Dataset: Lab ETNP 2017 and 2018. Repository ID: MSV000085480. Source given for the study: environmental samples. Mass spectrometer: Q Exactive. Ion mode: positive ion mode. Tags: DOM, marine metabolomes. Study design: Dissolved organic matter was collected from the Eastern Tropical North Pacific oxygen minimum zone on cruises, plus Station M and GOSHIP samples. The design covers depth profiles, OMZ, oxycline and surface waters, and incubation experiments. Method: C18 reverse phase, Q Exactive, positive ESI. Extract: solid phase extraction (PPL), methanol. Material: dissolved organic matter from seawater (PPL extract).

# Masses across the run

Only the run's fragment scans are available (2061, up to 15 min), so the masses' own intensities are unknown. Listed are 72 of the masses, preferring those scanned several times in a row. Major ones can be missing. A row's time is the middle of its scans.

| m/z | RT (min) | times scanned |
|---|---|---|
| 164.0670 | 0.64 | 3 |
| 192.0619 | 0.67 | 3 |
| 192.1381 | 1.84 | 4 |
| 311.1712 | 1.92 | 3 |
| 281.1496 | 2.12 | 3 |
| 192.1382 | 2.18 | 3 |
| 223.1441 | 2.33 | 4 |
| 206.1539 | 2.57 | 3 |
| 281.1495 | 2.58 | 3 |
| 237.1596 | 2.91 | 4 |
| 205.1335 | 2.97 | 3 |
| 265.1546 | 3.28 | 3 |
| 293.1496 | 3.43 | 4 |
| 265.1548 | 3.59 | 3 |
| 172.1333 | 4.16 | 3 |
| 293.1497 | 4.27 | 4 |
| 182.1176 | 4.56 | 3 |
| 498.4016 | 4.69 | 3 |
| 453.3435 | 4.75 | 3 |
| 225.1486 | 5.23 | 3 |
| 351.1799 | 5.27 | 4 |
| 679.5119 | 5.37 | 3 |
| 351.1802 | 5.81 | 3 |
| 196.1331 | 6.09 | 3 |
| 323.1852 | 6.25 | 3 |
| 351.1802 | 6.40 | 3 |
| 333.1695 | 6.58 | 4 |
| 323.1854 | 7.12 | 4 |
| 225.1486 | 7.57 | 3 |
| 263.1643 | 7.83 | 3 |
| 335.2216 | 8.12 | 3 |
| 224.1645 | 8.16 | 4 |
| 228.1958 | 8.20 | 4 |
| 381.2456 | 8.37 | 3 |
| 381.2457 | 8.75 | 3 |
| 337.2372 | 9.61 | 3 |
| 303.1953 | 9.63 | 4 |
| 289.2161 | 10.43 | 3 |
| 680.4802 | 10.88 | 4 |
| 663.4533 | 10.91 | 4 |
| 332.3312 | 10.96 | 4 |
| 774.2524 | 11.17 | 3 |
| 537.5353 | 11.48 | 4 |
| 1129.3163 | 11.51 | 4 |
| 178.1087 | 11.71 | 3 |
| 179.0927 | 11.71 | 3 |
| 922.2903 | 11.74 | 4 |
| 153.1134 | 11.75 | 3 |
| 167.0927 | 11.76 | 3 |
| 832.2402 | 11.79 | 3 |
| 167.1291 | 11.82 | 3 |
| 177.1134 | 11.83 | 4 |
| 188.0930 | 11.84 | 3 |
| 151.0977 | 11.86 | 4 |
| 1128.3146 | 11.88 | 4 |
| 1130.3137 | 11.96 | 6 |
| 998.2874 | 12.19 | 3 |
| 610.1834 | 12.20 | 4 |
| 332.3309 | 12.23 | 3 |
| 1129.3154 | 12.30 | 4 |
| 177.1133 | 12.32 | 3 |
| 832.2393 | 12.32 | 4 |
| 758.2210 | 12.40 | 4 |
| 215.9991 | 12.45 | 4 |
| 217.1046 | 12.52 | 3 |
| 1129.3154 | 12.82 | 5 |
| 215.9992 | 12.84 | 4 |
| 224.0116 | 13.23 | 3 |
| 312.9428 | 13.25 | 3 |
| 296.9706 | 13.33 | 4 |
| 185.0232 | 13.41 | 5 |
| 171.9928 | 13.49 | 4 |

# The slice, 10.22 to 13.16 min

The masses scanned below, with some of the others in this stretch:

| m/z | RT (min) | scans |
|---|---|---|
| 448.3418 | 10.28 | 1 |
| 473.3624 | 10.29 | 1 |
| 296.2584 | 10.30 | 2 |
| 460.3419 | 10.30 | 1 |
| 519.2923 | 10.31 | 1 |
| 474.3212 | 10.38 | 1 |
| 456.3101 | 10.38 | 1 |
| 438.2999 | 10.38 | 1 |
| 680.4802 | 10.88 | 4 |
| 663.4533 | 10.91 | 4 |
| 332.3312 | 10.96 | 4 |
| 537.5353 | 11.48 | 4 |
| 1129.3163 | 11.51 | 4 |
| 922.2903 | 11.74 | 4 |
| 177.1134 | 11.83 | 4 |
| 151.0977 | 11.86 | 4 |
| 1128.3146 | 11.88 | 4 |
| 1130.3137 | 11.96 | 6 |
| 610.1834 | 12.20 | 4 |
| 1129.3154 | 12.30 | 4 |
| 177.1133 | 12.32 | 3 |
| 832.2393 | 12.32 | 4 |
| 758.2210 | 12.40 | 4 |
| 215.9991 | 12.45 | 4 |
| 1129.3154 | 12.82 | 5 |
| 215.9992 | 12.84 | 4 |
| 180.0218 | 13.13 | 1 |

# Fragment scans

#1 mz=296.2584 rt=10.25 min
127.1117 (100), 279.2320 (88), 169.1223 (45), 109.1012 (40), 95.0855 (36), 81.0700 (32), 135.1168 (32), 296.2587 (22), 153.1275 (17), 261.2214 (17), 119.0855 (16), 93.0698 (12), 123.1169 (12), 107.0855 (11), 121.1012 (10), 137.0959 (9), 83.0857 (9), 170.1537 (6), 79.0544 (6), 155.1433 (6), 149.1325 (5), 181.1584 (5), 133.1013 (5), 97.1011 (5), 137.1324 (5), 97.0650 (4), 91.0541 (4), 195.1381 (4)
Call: Composition C18H34NO2+; not identified further.
Peak formulas, by exact mass:
- m/z 296.2587 C18H34NO2+ precursor
- m/z 279.2320 C18H31O2+ loss of NH3
- m/z 261.2214 C18H29O+ loss of H2O + NH3
- m/z 195.1381 C12H19O2+
- m/z 181.1584 C12H21O+
- m/z 170.1537 C10H20NO+
- m/z 169.1223 C10H17O2+
- m/z 155.1433 C10H19O+
- m/z 153.1275 C10H17O+
- m/z 149.1325 C11H17+
- m/z 137.1324 C10H17+
- m/z 137.0959 C9H13O+
- m/z 135.1168 C10H15+
- m/z 133.1013 C10H13+
- m/z 127.1117 C8H15O+
- m/z 123.1169 C9H15+
- m/z 121.1012 C9H13+
- m/z 119.0855 C9H11+
- m/z 109.1012 C8H13+
- m/z 107.0855 C8H11+
- m/z 97.1011 C7H13+
- m/z 97.0650 C6H9O+
- m/z 95.0855 C7H11+
- m/z 93.0698 C7H9+
- m/z 91.0541 C7H7+
- m/z 83.0857 C6H11+
- m/z 81.0700 C6H9+
- m/z 79.0544 C6H7+

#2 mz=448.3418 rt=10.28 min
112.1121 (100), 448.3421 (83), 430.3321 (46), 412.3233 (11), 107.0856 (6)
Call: Composition C27H46NO4+; not identified further.
Peak formulas, by exact mass:
- m/z 448.3421 C27H46NO4+ precursor
- m/z 430.3321 C27H44NO3+ loss of H2O
- m/z 112.1121 C7H14N+
- m/z 107.0856 C8H11+

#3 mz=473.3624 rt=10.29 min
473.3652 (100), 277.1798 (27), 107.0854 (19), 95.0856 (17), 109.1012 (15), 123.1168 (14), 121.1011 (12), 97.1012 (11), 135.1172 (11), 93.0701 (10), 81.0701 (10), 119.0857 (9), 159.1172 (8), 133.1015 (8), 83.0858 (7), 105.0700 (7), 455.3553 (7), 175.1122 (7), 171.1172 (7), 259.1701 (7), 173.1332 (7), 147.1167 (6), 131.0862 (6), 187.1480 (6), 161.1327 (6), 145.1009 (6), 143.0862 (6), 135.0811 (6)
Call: Composition C30H49O4+; not identified further.
Peak formulas, by exact mass:
- m/z 473.3652 C30H49O4+ precursor
- m/z 277.1798 C17H25O3+
- m/z 259.1701 C17H23O2+
- m/z 187.1480 C14H19+
- m/z 175.1122 C12H15O+
- m/z 173.1332 C13H17+
- m/z 171.1172 C13H15+
- m/z 161.1327 C12H17+
- m/z 159.1172 C12H15+
- m/z 147.1167 C11H15+
- m/z 145.1009 C11H13+
- m/z 143.0862 C11H11+
- m/z 135.1172 C10H15+
- m/z 135.0811 C9H11O+
- m/z 133.1015 C10H13+
- m/z 131.0862 C10H11+
- m/z 123.1168 C9H15+
- m/z 121.1011 C9H13+
- m/z 119.0857 C9H11+
- m/z 109.1012 C8H13+
- m/z 107.0854 C8H11+
- m/z 105.0700 C8H9+
- m/z 97.1012 C7H13+
- m/z 95.0856 C7H11+
- m/z 93.0701 C7H9+
- m/z 83.0858 C6H11+
- m/z 81.0701 C6H9+

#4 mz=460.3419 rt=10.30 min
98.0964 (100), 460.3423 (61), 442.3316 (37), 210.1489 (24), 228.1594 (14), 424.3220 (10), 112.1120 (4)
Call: Composition C28H46NO4+; not identified further.
Peak formulas, by exact mass:
- m/z 460.3423 C28H46NO4+ precursor
- m/z 442.3316 C28H44NO3+ loss of H2O
- m/z 424.3220 C28H42NO2+ loss of 2 H2O
- m/z 228.1594 C12H22NO3+
- m/z 210.1489 C12H20NO2+
- m/z 112.1120 C7H14N+
- m/z 98.0964 C6H12N+

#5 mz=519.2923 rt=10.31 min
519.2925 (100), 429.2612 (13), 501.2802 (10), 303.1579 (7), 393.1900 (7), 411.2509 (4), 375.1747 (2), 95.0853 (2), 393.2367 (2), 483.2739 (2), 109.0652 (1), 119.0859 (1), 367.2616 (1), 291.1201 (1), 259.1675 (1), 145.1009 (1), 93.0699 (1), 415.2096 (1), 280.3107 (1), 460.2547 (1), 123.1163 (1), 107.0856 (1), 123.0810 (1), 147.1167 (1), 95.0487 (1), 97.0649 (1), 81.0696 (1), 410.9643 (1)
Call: C27H44NaO8+; most likely C27H44O8 as [M+Na]+. No structure assigned.
Peak formulas, by exact mass:
- m/z 519.2925 C27H44NaO8+ precursor
- m/z 429.2612 C24H38NaO5+ loss of C3H6O3
- m/z 415.2096 C22H32NaO6+
- m/z 411.2509 C24H36NaO4+
- m/z 393.1900 C21H29O7+
- m/z 367.2616 C23H36NaO2+
- m/z 291.1201 C14H20NaO5+
- m/z 259.1675 C15H24NaO2+
- m/z 147.1167 C11H15+
- m/z 145.1009 C11H13+
- m/z 123.1163 C9H15+
- m/z 123.0810 C8H11O+
- m/z 119.0859 C9H11+
- m/z 109.0652 C7H9O+
- m/z 107.0856 C8H11+
- m/z 97.0649 C6H9O+
- m/z 95.0853 C7H11+
- m/z 95.0487 C6H7O+
- m/z 93.0699 C7H9+
- m/z 81.0696 C6H9+

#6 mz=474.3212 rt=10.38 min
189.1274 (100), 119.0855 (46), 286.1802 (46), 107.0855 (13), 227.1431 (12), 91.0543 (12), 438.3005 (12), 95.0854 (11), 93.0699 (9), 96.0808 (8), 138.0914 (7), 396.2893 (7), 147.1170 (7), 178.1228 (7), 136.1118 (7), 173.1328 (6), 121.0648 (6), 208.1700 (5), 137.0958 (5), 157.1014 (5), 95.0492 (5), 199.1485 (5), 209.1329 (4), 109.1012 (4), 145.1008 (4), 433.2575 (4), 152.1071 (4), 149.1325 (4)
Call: Composition C28H44NO5+; not identified further.
Peak formulas, by exact mass:
- m/z 438.3005 C28H40NO3+ loss of 2 H2O
- m/z 396.2893 C26H38NO2+ loss of C2H6O3
- m/z 286.1802 C18H24NO2+
- m/z 227.1431 C16H19O+
- m/z 209.1329 C16H17+
- m/z 208.1700 C13H22NO+
- m/z 199.1485 C15H19+
- m/z 189.1274 C13H17O+
- m/z 178.1228 C11H16NO+
- m/z 173.1328 C13H17+
- m/z 157.1014 C12H13+
- m/z 152.1071 C9H14NO+
- m/z 149.1325 C11H17+
- m/z 147.1170 C11H15+
- m/z 145.1008 C11H13+
- m/z 138.0914 C8H12NO+
- m/z 137.0958 C9H13O+
- m/z 136.1118 C9H14N+
- m/z 121.0648 C8H9O+
- m/z 119.0855 C9H11+
- m/z 109.1012 C8H13+
- m/z 107.0855 C8H11+
- m/z 96.0808 C6H10N+
- m/z 95.0854 C7H11+
- m/z 95.0492 C6H7O+
- m/z 93.0699 C7H9+
- m/z 91.0543 C7H7+

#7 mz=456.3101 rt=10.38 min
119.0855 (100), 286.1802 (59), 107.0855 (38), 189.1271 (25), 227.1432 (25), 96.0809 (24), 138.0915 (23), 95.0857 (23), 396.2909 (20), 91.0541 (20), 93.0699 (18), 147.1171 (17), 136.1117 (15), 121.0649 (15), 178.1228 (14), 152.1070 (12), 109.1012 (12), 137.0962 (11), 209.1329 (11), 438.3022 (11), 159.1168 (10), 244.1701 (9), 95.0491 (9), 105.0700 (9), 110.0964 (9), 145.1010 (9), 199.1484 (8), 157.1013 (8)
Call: Composition C28H42NO4+; not identified further.
Peak formulas, by exact mass:
- m/z 396.2909 C26H38NO2+ loss of C2H4O2
- m/z 286.1802 C18H24NO2+
- m/z 244.1701 C16H22NO+
- m/z 227.1432 C16H19O+
- m/z 209.1329 C16H17+
- m/z 199.1484 C15H19+
- m/z 189.1271 C13H17O+
- m/z 178.1228 C11H16NO+
- m/z 159.1168 C12H15+
- m/z 157.1013 C12H13+
- m/z 152.1070 C9H14NO+
- m/z 147.1171 C11H15+
- m/z 145.1010 C11H13+
- m/z 138.0915 C8H12NO+
- m/z 137.0962 C9H13O+
- m/z 136.1117 C9H14N+
- m/z 121.0649 C8H9O+
- m/z 119.0855 C9H11+
- m/z 110.0964 C7H12N+
- m/z 109.1012 C8H13+
- m/z 107.0855 C8H11+
- m/z 105.0700 C8H9+
- m/z 96.0809 C6H10N+
- m/z 95.0857 C7H11+
- m/z 95.0491 C6H7O+
- m/z 93.0699 C7H9+
- m/z 91.0541 C7H7+

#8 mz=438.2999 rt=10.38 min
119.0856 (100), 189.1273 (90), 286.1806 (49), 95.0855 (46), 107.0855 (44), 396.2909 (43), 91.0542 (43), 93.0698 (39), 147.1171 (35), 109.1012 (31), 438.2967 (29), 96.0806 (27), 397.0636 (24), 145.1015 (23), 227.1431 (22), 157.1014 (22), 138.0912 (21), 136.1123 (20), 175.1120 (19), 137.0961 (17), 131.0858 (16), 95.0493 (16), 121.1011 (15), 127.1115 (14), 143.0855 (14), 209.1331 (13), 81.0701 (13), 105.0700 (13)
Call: Composition C28H40NO3+; not identified further.
Peak formulas, by exact mass:
- m/z 438.2967 C28H40NO3+ precursor
- m/z 396.2909 C26H38NO2+ loss of C2H2O
- m/z 286.1806 C18H24NO2+
- m/z 227.1431 C16H19O+
- m/z 209.1331 C16H17+
- m/z 189.1273 C13H17O+
- m/z 175.1120 C12H15O+
- m/z 157.1014 C12H13+
- m/z 147.1171 C11H15+
- m/z 145.1015 C11H13+
- m/z 143.0855 C11H11+
- m/z 138.0912 C8H12NO+
- m/z 137.0961 C9H13O+
- m/z 136.1123 C9H14N+
- m/z 131.0858 C10H11+
- m/z 127.1115 C8H15O+
- m/z 121.1011 C9H13+
- m/z 119.0856 C9H11+
- m/z 109.1012 C8H13+
- m/z 107.0855 C8H11+
- m/z 105.0700 C8H9+
- m/z 96.0806 C6H10N+
- m/z 95.0855 C7H11+
- m/z 95.0493 C6H7O+
- m/z 93.0698 C7H9+
- m/z 91.0542 C7H7+
- m/z 81.0701 C6H9+

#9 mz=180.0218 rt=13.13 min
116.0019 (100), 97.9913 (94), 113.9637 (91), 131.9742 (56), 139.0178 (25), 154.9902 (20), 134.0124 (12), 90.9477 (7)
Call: Likely iron adduct ion: FeC6H10N3+.

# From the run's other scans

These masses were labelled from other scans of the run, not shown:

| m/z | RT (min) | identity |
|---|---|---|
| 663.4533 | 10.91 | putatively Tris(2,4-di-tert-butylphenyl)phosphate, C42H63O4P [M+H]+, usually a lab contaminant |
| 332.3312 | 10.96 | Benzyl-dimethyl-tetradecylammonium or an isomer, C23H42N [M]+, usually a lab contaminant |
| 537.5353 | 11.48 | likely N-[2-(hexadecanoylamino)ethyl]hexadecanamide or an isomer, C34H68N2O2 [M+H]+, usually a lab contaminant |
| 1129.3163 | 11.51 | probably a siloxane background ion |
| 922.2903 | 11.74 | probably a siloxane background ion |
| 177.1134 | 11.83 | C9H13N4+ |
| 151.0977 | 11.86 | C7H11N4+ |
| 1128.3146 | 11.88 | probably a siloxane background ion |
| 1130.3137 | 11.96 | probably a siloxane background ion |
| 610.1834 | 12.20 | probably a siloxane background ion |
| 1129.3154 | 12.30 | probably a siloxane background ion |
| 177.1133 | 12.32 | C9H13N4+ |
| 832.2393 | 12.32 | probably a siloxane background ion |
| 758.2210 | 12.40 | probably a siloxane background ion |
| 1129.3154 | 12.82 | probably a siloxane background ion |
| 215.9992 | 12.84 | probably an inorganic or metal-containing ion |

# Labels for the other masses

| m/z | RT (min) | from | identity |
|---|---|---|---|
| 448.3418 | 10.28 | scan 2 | C27H46NO4+ |
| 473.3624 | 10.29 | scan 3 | C30H49O4+ |
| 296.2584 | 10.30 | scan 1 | C18H34NO2+ |
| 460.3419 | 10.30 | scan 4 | C28H46NO4+ |
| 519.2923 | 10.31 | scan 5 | probably C27H44O8 [M+Na]+ |
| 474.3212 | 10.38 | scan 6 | C28H44NO5+ |
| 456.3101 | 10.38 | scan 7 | C28H42NO4+ |
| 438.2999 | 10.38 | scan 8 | C28H40NO3+ |
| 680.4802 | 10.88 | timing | probably [M+NH4]+ of the molecule that gives 663.4533 (putatively Tris(2,4-di-tert-butylphenyl)phosphate), usually a lab contaminant |
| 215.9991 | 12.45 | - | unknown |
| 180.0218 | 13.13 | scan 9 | probably an iron adduct ion |

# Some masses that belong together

- At 10.91 min, 2 masses probably come from one molecule, putatively Tris(2,4-di-tert-butylphenyl)phosphate (C42H63O4P), usually a lab contaminant: 663.4533 [M+H]+ and 680.4802 [M+NH4]+.